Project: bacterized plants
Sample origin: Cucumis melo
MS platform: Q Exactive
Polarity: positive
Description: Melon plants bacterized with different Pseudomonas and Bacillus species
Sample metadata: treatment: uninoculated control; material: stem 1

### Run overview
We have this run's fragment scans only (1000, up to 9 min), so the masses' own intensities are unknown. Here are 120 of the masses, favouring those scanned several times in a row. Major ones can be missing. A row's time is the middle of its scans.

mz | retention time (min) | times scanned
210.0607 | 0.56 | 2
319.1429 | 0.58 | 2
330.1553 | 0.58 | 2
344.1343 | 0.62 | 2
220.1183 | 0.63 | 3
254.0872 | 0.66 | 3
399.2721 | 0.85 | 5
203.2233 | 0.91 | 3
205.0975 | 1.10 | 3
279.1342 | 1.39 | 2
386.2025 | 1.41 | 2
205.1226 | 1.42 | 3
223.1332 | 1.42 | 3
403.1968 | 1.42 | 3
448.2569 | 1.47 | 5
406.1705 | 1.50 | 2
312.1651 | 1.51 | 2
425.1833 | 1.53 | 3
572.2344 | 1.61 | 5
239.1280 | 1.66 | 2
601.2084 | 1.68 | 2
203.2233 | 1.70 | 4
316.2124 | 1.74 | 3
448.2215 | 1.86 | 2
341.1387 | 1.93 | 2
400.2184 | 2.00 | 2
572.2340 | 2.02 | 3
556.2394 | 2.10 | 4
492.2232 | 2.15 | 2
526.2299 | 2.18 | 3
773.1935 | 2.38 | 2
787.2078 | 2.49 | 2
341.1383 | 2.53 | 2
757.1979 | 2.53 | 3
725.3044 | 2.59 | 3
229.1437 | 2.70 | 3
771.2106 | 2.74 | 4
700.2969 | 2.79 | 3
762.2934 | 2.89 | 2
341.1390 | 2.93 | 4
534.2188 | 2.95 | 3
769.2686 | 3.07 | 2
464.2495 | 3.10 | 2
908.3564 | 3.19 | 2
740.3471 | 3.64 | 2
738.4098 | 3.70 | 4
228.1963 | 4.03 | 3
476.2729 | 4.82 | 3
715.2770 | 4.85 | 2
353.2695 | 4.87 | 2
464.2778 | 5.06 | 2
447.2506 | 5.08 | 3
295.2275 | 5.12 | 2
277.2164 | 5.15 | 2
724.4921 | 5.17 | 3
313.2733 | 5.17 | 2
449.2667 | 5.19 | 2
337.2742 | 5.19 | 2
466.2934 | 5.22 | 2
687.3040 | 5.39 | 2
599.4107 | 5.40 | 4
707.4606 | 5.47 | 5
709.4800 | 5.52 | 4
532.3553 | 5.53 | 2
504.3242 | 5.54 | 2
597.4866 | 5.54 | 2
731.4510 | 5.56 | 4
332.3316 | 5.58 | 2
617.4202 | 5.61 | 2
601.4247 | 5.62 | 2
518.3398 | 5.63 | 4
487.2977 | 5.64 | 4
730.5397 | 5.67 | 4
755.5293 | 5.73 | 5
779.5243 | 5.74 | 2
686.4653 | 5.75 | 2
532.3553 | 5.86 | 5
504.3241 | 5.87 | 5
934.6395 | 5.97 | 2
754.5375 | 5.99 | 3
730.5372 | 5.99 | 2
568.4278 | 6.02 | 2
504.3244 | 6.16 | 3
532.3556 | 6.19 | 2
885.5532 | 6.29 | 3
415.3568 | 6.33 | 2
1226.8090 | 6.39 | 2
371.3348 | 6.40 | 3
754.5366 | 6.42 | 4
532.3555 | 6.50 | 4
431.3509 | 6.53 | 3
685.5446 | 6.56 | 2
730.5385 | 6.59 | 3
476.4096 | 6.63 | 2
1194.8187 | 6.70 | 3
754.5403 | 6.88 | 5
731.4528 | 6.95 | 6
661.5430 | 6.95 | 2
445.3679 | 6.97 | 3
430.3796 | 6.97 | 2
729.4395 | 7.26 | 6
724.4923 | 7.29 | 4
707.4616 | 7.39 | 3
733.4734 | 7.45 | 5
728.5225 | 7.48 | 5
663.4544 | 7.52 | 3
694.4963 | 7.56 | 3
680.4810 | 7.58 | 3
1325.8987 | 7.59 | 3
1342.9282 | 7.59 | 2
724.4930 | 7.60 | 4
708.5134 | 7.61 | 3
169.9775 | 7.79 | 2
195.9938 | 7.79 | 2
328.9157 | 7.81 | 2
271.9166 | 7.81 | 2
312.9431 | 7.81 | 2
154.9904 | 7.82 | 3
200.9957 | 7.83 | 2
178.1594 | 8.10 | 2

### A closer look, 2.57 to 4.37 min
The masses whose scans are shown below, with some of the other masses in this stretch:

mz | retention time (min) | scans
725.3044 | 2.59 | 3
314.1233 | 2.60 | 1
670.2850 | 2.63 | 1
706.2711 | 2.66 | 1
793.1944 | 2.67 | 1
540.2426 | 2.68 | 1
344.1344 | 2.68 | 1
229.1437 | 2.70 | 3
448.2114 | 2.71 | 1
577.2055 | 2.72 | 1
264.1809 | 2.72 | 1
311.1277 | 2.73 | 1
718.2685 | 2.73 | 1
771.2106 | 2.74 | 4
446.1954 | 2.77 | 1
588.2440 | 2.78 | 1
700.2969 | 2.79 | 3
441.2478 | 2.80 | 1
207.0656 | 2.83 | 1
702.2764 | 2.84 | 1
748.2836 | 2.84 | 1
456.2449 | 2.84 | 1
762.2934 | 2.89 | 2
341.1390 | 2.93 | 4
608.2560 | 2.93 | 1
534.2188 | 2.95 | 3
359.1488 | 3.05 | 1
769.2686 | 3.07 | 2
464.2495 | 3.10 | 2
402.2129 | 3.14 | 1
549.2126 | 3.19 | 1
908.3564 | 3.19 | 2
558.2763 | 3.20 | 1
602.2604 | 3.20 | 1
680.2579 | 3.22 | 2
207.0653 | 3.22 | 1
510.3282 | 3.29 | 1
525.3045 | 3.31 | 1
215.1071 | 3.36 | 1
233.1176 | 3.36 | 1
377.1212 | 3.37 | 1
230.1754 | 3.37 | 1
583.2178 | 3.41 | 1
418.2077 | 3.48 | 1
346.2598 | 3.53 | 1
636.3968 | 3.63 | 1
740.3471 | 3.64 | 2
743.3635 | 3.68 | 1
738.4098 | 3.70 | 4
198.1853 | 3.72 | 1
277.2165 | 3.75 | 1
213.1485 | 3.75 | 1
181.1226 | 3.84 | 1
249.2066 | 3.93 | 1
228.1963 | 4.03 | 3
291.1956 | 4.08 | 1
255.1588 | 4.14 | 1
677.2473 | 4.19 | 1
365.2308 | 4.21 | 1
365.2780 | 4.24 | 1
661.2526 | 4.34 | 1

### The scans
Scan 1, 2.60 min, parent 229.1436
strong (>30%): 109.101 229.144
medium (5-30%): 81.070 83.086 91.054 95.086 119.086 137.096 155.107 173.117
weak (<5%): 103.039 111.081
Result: C12H21O4+; most likely C12H20O4 as [M+H]+. No structure assigned.
Peak formulas, by exact mass: m/z 81.070 C6H9+; m/z 83.086 C6H11+; m/z 91.054 C7H7+; m/z 95.086 C7H11+; m/z 109.101 C8H13+; m/z 119.086 C9H11+; m/z 137.096 C9H13O+ loss of C3H8O3; m/z 155.107 C9H15O2+ loss of C3H6O2; m/z 173.117 C9H17O3+ loss of C3H4O; m/z 229.144 C12H21O4+ (precursor)

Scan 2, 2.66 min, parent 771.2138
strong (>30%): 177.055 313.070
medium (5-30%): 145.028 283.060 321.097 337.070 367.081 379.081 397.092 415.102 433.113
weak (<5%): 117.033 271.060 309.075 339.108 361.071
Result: Composition C37H39O18+; not identified further. Class: Flavonoids.
Peak formulas, by exact mass: m/z 145.028 C9H5O2+; m/z 177.055 C10H9O3+; m/z 283.060 C16H11O5+; m/z 313.070 C17H13O6+; m/z 321.097 C16H17O7+; m/z 337.070 C19H13O6+; m/z 367.081 C20H15O7+; m/z 379.081 C21H15O7+; m/z 397.092 C21H17O8+; m/z 415.102 C21H19O9+; m/z 433.113 C21H21O10+

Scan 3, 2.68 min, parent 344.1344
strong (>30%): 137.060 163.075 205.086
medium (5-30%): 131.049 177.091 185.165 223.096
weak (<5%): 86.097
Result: C15H22NO8+; most likely C15H18O8 as [M+NH4]+. No structure assigned.
Peak formulas, by exact mass: m/z 131.049 C9H7O+; m/z 137.060 C8H9O2+; m/z 163.075 C10H11O2+; m/z 177.091 C11H13O2+; m/z 205.086 C12H13O3+; m/z 223.096 C12H15O4+

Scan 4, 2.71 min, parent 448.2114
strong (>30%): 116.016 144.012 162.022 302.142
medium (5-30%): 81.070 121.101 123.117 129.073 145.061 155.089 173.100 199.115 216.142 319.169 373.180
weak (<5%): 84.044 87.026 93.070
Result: C19H34N3O7S+; most likely C19H33N3O7S as [M+H]+. No structure assigned. Class: Carboxylic acids and derivatives.
Possible structures for C19H33N3O7S [M+H]+ (probability): CCCCCCC(CC=O)SCC(NC(=O)CCC(N)C(=O)O)C(=O)NCC(=O)O 0.43; none of these 0.57
Peak formulas, by exact mass: m/z 81.070 C6H9+; m/z 84.044 C4H6NO+; m/z 87.026 C4H7S+; m/z 116.016 C4H6NOS+; m/z 121.101 C9H13+; m/z 123.117 C9H15+; m/z 129.073 C7H13S+; m/z 144.012 C5H6NO2S+; m/z 145.061 C5H9N2O3+; m/z 155.089 C9H15S+; m/z 162.022 C5H8NO3S+; m/z 173.100 C9H17OS+; m/z 199.115 C11H19OS+; m/z 216.142 C11H22NOS+; m/z 302.142 C14H24NO4S+; m/z 319.169 C14H27N2O4S+; m/z 373.180 C17H29N2O5S+ loss of C2H5NO2

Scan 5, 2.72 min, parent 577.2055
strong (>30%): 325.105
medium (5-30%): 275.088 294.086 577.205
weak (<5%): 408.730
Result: C30H34NaO10+; most likely C30H34O10 as [M+Na]+. No structure assigned.
Possible structures for C30H34O10 [M+Na]+ (probability): COC1=CC2(C=CC1=O)C(CO)C(c1ccc(O)c(OC)c1)OC2C(CO)Oc1ccc(C=CCO)cc1OC 0.12; none of these 0.88
Peak formulas, by exact mass: m/z 275.088 C13H16NaO5+; m/z 294.086 C16H15NaO4+•; m/z 325.105 C17H18NaO5+; m/z 577.205 C30H34NaO10+ (precursor)

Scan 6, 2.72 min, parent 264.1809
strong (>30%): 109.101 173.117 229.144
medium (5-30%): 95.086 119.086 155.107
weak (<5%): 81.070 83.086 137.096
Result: A weak lead: MG 9:1;O, C12H22O5, [M+NH4]+.
Peak formulas, by exact mass: m/z 95.086 C7H11+; m/z 109.101 C8H13+; m/z 119.086 C9H11+; m/z 137.096 C9H13O+; m/z 155.107 C9H15O2+; m/z 173.117 C9H17O3+ loss of C3H9NO2; m/z 229.144 C12H21O4+ loss of H2O + NH3

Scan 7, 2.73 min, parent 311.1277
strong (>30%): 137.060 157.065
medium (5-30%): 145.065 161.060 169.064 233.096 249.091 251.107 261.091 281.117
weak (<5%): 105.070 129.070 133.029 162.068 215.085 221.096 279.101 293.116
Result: Composition C19H19O4+; not identified further.
Peak formulas, by exact mass: m/z 105.070 C8H9+; m/z 129.070 C10H9+; m/z 133.029 C8H5O2+; m/z 137.060 C8H9O2+; m/z 145.065 C10H9O+; m/z 157.065 C11H9O+; m/z 161.060 C10H9O2+; m/z 169.064 C12H9O+; m/z 215.085 C17H11+; m/z 221.096 C16H13O+ loss of C3H6O3; m/z 233.096 C17H13O+ loss of C2H6O3; m/z 249.091 C17H13O2+ loss of C2H6O2; m/z 251.107 C17H15O2+ loss of C2H4O2; m/z 261.091 C18H13O2+; m/z 279.101 C18H15O3+ loss of CH4O; m/z 281.117 C18H17O3+ loss of CH2O

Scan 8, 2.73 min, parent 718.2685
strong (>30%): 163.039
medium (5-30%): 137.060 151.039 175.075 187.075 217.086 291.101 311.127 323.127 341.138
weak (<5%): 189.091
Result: C35H44NO15+; most likely C35H40O15 as [M+NH4]+. No structure assigned. Class: Lignan glycosides.
Possible structures for C35H40O15 [M+NH4]+ (probability): COc1cc(C2OCC(C(O)c3ccc(OC4OC(COC(=O)C=Cc5ccc(O)c(O)c5)C(O)C(O)C4O)c(OC)c3)C2CO)ccc1O (in silico) 0.06; COc1cc(C(O)C2COC(c3ccc(O)c(OC)c3)C2COC2OC(COC(=O)C=Cc3ccc(O)c(O)c3)C(O)C(O)C2O)ccc1O (in silico) 0.05; COc1cc(C(O)C2COC(c3ccc(OC4OC(COC(=O)C=Cc5ccc(O)c(O)c5)C(O)C(O)C4O)c(OC)c3)C2CO)ccc1O (in silico) 0.03; none of these 0.86
Peak formulas, by exact mass: m/z 137.060 C8H9O2+; m/z 151.039 C8H7O3+; m/z 163.039 C9H7O3+; m/z 175.075 C11H11O2+; m/z 187.075 C12H11O2+; m/z 189.091 C12H13O2+; m/z 217.086 C13H13O3+; m/z 291.101 C19H15O3+; m/z 311.127 C19H19O4+; m/z 323.127 C20H19O4+; m/z 341.138 C20H21O5+

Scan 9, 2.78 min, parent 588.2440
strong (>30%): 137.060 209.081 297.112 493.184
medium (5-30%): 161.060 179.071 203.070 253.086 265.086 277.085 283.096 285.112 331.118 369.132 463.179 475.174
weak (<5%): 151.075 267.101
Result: C30H38NO11+; most likely C30H34O11 as [M+NH4]+. No structure assigned.
Peak formulas, by exact mass: m/z 137.060 C8H9O2+; m/z 151.075 C9H11O2+; m/z 161.060 C10H9O2+; m/z 179.071 C10H11O3+; m/z 203.070 C12H11O3+; m/z 209.081 C11H13O4+; m/z 253.086 C16H13O3+; m/z 265.086 C17H13O3+; m/z 267.101 C17H15O3+; m/z 277.085 C18H13O3+; m/z 283.096 C17H15O4+; m/z 285.112 C17H17O4+; m/z 297.112 C18H17O4+; m/z 331.118 C18H19O6+; m/z 369.132 C21H21O6+; m/z 475.174 C28H27O7+; m/z 493.184 C28H29O8+

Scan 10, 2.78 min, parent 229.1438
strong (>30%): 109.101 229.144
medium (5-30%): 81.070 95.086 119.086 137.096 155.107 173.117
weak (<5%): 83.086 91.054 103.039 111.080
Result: Elutes with scan 6, and together they fit one molecule, C12H22O5, as [M+NH4]+ there and [M+H-H2O]+ here. That would make the ion C12H21O4+.
Peak formulas, by exact mass: m/z 81.070 C6H9+; m/z 83.086 C6H11+; m/z 91.054 C7H7+; m/z 95.086 C7H11+; m/z 109.101 C8H13+; m/z 119.086 C9H11+; m/z 137.096 C9H13O+ loss of C3H8O3; m/z 155.107 C9H15O2+ loss of C3H6O2; m/z 173.117 C9H17O3+ loss of C3H4O; m/z 229.144 C12H21O4+ (precursor)

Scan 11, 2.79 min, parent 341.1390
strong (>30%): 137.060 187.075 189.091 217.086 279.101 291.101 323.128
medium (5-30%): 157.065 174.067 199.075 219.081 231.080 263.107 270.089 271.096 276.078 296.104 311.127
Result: Composition C20H21O5+; not identified further.
Peak formulas, by exact mass: m/z 137.060 C8H9O2+; m/z 157.065 C11H9O+; m/z 174.067 C11H10O2+•; m/z 187.075 C12H11O2+; m/z 189.091 C12H13O2+; m/z 199.075 C13H11O2+; m/z 217.086 C13H13O3+; m/z 219.081 C16H11O+; m/z 231.080 C17H11O+; m/z 263.107 C18H15O2+ loss of C2H6O3; m/z 270.089 C16H14O4+•; m/z 271.096 C16H15O4+ loss of C4H6O; m/z 276.078 C18H12O3+•; m/z 279.101 C18H15O3+ loss of C2H6O2; m/z 291.101 C19H15O3+; m/z 296.104 C18H16O4+•; m/z 311.127 C19H19O4+ loss of CH2O; m/z 323.128 C20H19O4+ loss of H2O

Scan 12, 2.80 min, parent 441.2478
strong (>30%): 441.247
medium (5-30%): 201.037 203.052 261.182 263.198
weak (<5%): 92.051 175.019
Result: C21H38NaO8+; most likely C21H38O8 as [M+Na]+. No structure assigned.
Peak formulas, by exact mass: m/z 201.037 C6H10NaO6+; m/z 203.052 C6H12NaO6+; m/z 261.182 C15H26NaO2+; m/z 263.198 C15H28NaO2+; m/z 441.247 C21H38NaO8+ (precursor)

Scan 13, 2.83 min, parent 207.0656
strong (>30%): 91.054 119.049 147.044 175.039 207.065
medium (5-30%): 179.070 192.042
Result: Composition C11H11O4+; not identified further. Class: Cinnamic acids and derivatives.
Peak formulas, by exact mass: m/z 91.054 C7H7+; m/z 119.049 C8H7O+ loss of C3H4O3; m/z 147.044 C9H7O2+ loss of C2H4O2; m/z 175.039 C10H7O3+ loss of CH4O; m/z 179.070 C10H11O3+ loss of CO; m/z 207.065 C11H11O4+ (precursor)

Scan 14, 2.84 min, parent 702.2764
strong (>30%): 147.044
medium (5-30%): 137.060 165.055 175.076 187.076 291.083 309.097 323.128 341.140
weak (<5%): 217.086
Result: C35H44NO14+; most likely C35H40O14 as [M+NH4]+. No structure assigned.
Peak formulas, by exact mass: m/z 137.060 C8H9O2+; m/z 147.044 C9H7O2+; m/z 165.055 C9H9O3+; m/z 175.076 C11H11O2+; m/z 187.076 C12H11O2+; m/z 309.097 C15H17O7+; m/z 323.128 C20H19O4+; m/z 341.140 C20H21O5+

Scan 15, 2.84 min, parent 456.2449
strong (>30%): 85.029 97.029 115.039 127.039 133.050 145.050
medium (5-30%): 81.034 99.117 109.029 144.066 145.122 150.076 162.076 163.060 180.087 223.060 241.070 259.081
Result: C19H38NO11+; most likely C19H34O11 as [M+NH4]+. No structure assigned.
Peak formulas, by exact mass: m/z 81.034 C5H5O+; m/z 85.029 C4H5O2+; m/z 97.029 C5H5O2+; m/z 99.117 C7H15+; m/z 109.029 C6H5O2+; m/z 115.039 C5H7O3+; m/z 127.039 C6H7O3+; m/z 133.050 C5H9O4+; m/z 145.050 C6H9O4+; m/z 145.122 C8H17O2+; m/z 150.076 C5H12NO4+; m/z 162.076 C6H12NO4+; m/z 163.060 C6H11O5+; m/z 180.087 C6H14NO5+; m/z 223.060 C11H11O5+; m/z 241.070 C11H13O6+

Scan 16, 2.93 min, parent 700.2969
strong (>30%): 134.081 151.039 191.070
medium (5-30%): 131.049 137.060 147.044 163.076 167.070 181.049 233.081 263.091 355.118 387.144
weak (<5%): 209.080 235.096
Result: Tentative composition C36H46NO13+. This ion alone may not settle the call.
Peak formulas, by exact mass: m/z 131.049 C9H7O+; m/z 134.081 C5H12NO3+; m/z 137.060 C8H9O2+; m/z 147.044 C9H7O2+; m/z 151.039 C8H7O3+; m/z 163.076 C10H11O2+; m/z 167.070 C9H11O3+; m/z 181.049 C9H9O4+; m/z 191.070 C11H11O3+; m/z 233.081 C13H13O4+; m/z 263.091 C14H15O5+; m/z 355.118 C20H19O6+; m/z 387.144 C21H23O7+

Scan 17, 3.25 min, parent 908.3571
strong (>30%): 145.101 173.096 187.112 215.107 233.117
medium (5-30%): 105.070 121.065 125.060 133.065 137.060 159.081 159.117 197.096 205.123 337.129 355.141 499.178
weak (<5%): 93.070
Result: Low-mass fragments fit 159.117 C12H15+, 145.101 C11H13+, 125.060 C7H9O2+, 121.065 C8H9O+, 105.070 C8H9+. No formula scored well. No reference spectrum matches.

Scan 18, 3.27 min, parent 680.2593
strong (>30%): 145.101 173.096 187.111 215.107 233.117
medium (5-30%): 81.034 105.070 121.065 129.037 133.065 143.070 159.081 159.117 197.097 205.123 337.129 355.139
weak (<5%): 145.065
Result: Low-mass fragments fit 159.117 C12H15+, 145.101 C11H13+, 143.070 C7H11O3+, 121.065 C8H9O+, 105.070 C8H9+, 81.034 C5H5O+. Candidate ion formulas, none certain: C25H46NO20+ 0.45. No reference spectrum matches.

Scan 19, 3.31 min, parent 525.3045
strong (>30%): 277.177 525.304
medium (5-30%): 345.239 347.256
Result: C26H46NaO9+; most likely C26H46O9 as [M+Na]+. No structure assigned.
Possible structures for C26H46O9 [M+Na]+ (probability): C=CC(C)(CC(O)C=C(C)CCC=C(C)CCC(O)C(C)(C)O)OC1OC(CO)C(O)C(O)C1O (in silico) 0.12; none of these 0.88
Peak formulas, by exact mass: m/z 277.177 C15H26NaO3+; m/z 345.239 C20H34NaO3+; m/z 347.256 C20H36NaO3+; m/z 525.304 C26H46NaO9+ (precursor)

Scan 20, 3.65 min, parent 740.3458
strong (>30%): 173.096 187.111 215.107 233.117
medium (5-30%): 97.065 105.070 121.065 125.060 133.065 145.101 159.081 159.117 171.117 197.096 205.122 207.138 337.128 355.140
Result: Tentative composition C36H54NO15+.
Peak formulas, by exact mass: m/z 97.065 C6H9O+; m/z 105.070 C8H9+; m/z 121.065 C8H9O+; m/z 125.060 C7H9O2+; m/z 133.065 C9H9O+; m/z 145.101 C11H13+; m/z 159.081 C11H11O+; m/z 159.117 C12H15+; m/z 171.117 C13H15+; m/z 173.096 C12H13O+; m/z 187.111 C13H15O+; m/z 197.096 C14H13O+; m/z 205.122 C13H17O2+; m/z 207.138 C13H19O2+; m/z 215.107 C14H15O2+; m/z 233.117 C14H17O3+; m/z 337.128 C17H21O7+; m/z 355.140 C17H23O8+

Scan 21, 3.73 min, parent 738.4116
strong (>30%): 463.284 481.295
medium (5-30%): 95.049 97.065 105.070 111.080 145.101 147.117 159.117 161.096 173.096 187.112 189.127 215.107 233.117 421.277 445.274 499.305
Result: Low-mass fragments fit 159.117 C12H15+, 147.117 C11H15+, 145.101 C11H13+, 111.080 C7H11O+, 105.070 C8H9+, 97.065 C6H9O+, 95.049 C6H7O+. Candidate ion formulas, none certain: C44H56N3O7+ 0.08. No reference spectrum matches.

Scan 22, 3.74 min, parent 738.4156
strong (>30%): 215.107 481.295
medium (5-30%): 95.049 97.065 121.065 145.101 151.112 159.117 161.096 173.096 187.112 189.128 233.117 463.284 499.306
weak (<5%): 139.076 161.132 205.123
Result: Low-mass fragments fit 159.117 C12H15+, 151.112 C10H15O+, 145.101 C11H13+, 121.065 C8H9O+, 97.065 C6H9O+, 95.049 C6H7O+. No formula scored well. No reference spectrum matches.

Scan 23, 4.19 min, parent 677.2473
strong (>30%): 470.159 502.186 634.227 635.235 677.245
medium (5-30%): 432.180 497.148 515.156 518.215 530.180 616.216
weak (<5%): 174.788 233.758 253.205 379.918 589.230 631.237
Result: Losses from the precursor: C2H2O to 635.235. Candidate ion formulas, none certain: C37H38N2NaO9+ 0.24; C34H42KN2O10+ 0.18. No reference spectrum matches.

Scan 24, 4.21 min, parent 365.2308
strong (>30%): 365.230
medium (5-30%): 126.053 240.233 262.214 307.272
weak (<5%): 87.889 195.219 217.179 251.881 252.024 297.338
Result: Tentative composition C19H34NaO5+. This ion alone may not settle the call.

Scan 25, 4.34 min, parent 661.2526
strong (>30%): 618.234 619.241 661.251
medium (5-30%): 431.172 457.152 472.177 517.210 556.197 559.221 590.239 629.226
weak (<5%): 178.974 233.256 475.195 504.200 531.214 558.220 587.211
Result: Losses from the precursor: CH4O to 629.226, C2H2O to 619.241. No formula scored well. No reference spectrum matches.

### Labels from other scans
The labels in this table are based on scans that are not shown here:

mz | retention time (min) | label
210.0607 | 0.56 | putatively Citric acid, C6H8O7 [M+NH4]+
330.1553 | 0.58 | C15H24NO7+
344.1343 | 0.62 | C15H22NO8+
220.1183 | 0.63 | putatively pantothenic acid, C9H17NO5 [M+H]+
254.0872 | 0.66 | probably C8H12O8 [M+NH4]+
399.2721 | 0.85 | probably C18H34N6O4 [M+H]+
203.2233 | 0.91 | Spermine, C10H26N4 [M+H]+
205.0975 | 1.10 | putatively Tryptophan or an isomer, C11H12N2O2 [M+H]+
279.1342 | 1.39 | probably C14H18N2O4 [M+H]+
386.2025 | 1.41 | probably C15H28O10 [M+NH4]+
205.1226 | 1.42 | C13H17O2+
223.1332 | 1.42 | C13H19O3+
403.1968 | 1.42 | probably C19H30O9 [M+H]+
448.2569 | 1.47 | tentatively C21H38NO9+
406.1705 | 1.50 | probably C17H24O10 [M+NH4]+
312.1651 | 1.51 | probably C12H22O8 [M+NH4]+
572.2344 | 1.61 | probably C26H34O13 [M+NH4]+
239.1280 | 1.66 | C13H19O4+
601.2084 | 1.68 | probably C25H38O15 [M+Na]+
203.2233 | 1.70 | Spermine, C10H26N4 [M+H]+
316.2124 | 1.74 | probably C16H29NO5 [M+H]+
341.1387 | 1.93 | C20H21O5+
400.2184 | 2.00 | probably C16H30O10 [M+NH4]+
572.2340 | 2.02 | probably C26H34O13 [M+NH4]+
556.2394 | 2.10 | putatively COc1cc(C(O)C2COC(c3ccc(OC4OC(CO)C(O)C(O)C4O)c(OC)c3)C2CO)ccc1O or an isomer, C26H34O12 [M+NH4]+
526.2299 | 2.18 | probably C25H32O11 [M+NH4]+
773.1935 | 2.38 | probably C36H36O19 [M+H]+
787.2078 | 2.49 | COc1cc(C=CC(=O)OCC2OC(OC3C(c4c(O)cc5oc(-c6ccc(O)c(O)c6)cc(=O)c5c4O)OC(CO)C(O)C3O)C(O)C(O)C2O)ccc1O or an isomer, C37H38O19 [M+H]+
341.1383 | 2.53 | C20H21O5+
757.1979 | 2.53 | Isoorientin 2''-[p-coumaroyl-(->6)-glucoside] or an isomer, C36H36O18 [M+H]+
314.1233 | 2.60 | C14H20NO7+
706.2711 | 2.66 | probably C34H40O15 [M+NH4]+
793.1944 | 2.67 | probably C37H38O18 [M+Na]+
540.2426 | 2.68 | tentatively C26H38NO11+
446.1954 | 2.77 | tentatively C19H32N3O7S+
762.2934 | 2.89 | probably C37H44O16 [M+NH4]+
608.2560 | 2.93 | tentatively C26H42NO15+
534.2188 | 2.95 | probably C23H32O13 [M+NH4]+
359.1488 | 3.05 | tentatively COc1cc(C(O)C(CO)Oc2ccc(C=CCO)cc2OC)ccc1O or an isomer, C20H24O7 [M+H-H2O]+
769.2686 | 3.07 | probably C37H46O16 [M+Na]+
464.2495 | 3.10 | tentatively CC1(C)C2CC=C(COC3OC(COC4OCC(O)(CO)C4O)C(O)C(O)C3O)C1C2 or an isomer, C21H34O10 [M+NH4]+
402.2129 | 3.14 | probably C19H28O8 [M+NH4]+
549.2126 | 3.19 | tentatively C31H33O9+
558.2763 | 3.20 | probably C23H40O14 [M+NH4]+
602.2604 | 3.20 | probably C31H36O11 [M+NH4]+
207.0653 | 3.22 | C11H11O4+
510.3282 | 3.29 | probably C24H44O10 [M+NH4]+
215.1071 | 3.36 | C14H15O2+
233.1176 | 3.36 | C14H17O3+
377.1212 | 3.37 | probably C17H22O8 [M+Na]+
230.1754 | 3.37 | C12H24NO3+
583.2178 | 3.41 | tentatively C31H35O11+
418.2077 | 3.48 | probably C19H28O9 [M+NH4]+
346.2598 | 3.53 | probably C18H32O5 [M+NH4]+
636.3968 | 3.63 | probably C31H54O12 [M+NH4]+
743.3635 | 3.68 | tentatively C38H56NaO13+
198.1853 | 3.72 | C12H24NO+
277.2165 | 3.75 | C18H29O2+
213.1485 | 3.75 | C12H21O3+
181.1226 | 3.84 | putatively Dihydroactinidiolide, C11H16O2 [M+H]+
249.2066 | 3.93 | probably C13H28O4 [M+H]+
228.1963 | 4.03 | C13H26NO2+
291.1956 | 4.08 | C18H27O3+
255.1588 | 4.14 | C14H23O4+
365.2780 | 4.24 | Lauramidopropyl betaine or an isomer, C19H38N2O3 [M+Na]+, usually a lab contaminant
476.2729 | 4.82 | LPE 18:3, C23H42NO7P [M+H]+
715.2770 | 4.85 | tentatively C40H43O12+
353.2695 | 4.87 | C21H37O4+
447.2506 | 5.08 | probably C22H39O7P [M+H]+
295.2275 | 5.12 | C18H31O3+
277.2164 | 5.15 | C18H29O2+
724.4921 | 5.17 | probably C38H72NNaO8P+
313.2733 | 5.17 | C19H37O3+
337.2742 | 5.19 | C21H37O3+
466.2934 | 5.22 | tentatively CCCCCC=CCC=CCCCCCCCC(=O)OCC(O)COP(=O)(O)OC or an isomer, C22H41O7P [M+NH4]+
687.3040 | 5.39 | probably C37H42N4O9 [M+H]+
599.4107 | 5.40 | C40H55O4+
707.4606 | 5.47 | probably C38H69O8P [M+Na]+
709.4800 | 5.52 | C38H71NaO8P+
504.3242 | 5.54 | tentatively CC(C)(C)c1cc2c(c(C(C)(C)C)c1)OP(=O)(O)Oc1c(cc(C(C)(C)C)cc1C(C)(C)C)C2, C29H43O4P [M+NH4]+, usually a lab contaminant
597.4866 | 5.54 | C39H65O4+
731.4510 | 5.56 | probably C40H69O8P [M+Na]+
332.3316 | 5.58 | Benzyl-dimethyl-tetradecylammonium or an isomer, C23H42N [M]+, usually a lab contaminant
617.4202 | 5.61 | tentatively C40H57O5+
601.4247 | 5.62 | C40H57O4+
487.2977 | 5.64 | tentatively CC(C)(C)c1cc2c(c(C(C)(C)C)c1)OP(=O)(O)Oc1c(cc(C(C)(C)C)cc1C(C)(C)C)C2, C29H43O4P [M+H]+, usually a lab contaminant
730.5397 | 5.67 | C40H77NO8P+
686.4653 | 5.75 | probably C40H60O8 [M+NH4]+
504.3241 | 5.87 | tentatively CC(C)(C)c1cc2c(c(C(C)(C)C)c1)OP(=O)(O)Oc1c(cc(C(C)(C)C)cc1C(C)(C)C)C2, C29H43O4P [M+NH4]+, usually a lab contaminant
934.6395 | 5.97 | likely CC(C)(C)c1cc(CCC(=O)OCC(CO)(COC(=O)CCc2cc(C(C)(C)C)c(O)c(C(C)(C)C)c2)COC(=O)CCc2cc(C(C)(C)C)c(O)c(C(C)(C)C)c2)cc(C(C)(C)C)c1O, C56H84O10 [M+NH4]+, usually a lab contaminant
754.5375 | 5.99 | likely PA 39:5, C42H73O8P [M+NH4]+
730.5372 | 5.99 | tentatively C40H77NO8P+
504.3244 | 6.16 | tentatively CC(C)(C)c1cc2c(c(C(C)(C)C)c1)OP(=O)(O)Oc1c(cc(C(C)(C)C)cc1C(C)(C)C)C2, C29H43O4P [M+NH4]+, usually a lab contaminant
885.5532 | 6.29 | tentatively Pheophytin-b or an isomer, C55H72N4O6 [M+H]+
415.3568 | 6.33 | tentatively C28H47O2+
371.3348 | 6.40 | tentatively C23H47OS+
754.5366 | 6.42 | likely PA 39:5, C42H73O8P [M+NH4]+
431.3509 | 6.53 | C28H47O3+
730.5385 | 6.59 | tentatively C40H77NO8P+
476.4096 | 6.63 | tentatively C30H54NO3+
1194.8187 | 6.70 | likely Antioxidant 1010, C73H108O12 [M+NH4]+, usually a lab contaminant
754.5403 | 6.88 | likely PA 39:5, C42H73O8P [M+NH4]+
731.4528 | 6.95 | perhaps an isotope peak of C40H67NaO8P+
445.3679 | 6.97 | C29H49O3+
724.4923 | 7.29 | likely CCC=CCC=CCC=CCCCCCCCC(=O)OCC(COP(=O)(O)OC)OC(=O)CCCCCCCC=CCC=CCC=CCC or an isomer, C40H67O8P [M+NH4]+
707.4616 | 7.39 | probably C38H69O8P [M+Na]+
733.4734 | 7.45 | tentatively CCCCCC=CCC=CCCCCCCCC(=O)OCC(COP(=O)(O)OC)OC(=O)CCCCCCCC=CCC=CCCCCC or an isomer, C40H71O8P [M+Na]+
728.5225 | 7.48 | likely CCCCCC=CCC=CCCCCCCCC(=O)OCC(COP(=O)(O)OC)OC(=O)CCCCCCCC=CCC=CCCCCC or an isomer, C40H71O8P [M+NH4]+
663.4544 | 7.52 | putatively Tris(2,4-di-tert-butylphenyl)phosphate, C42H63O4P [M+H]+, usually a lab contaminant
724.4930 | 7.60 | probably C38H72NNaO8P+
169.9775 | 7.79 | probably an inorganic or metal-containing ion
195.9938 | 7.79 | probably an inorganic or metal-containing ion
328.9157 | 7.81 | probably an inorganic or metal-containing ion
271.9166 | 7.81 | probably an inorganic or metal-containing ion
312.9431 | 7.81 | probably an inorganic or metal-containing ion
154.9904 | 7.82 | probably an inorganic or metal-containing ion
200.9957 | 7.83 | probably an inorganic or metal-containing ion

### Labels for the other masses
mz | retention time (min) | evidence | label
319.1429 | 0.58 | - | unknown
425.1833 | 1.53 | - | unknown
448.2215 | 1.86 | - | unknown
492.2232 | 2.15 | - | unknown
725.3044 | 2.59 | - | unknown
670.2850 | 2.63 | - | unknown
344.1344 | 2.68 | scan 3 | probably C15H18O8 [M+NH4]+
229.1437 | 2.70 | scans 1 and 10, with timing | probably [M+H-H2O]+ of the molecule that gives 264.1809 (tentatively MG 9:1;O)
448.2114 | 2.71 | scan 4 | probably C19H33N3O7S [M+H]+
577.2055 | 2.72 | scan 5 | probably C30H34O10 [M+Na]+
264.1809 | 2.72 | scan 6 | tentatively MG 9:1;O, C12H22O5 [M+NH4]+
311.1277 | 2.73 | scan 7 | C19H19O4+
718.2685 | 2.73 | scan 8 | probably C35H40O15 [M+NH4]+
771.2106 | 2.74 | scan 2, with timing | probably [M+H]+ of the molecule that gives 793.1944 (C37H38O18)
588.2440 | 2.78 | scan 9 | probably C30H34O11 [M+NH4]+
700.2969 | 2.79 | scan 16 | tentatively C36H46NO13+
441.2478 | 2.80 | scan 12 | probably C21H38O8 [M+Na]+
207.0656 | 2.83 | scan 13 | C11H11O4+
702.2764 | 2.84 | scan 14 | probably C35H40O14 [M+NH4]+
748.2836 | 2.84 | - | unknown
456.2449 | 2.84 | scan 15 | probably C19H34O11 [M+NH4]+
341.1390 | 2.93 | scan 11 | C20H21O5+
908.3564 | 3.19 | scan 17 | unknown
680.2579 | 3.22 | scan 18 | unknown
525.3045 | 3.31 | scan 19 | probably C26H46O9 [M+Na]+
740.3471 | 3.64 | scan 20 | tentatively C36H54NO15+
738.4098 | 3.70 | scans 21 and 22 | unknown
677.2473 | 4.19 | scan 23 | unknown
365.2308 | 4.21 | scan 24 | tentatively C19H34NaO5+
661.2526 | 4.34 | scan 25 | unknown
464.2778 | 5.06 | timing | probably [M+NH4]+ of the molecule that gives 447.2506 (C22H39O7P)
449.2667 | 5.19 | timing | probably [M+H]+ of the molecule that gives 466.2934 (tentatively CCCCCC=CCC=CCCCCCCCC(=O)OCC(O)COP(=O)(O)OC or an isomer)
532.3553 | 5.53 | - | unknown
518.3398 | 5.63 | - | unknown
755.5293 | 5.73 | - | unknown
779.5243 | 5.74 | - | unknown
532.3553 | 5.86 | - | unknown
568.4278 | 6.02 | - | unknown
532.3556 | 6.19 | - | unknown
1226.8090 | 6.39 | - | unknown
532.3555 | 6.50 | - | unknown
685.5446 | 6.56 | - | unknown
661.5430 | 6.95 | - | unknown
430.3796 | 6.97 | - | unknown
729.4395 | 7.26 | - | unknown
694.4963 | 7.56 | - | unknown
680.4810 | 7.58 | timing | probably [M+NH4]+ of the molecule that gives 663.4544 (putatively Tris(2,4-di-tert-butylphenyl)phosphate), usually a lab contaminant
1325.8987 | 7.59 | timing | probably [2M+H]+ of the molecule that gives 663.4544 (putatively Tris(2,4-di-tert-butylphenyl)phosphate), usually a lab contaminant
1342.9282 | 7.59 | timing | probably [2M+NH4]+ of the molecule that gives 663.4544 (putatively Tris(2,4-di-tert-butylphenyl)phosphate), usually a lab contaminant
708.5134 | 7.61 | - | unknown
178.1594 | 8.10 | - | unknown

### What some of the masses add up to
- At 2.67 min, 2 masses probably come from one molecule, C37H38O18: 793.1944 [M+Na]+ and 771.2106 [M+H]+.
- At 2.72 min, 2 masses probably come from one molecule, tentatively MG 9:1;O (C12H22O5): 264.1809 [M+NH4]+ and 229.1437 [M+H-H2O]+.
- At 5.08 min, 2 masses probably come from one molecule, C22H39O7P: 447.2506 [M+H]+ and 464.2778 [M+NH4]+.
- At 5.22 min, 2 masses probably come from one molecule, tentatively CCCCCC=CCC=CCCCCCCCC(=O)OCC(O)COP(=O)(O)OC or an isomer (C22H41O7P): 466.2934 [M+NH4]+ and 449.2667 [M+H]+.
- At 7.52 min, 4 masses probably come from one molecule, putatively Tris(2,4-di-tert-butylphenyl)phosphate (C42H63O4P), usually a lab contaminant: 663.4544 [M+H]+, 680.4810 [M+NH4]+, 1325.8987 [2M+H]+ and 1342.9282 [2M+NH4]+.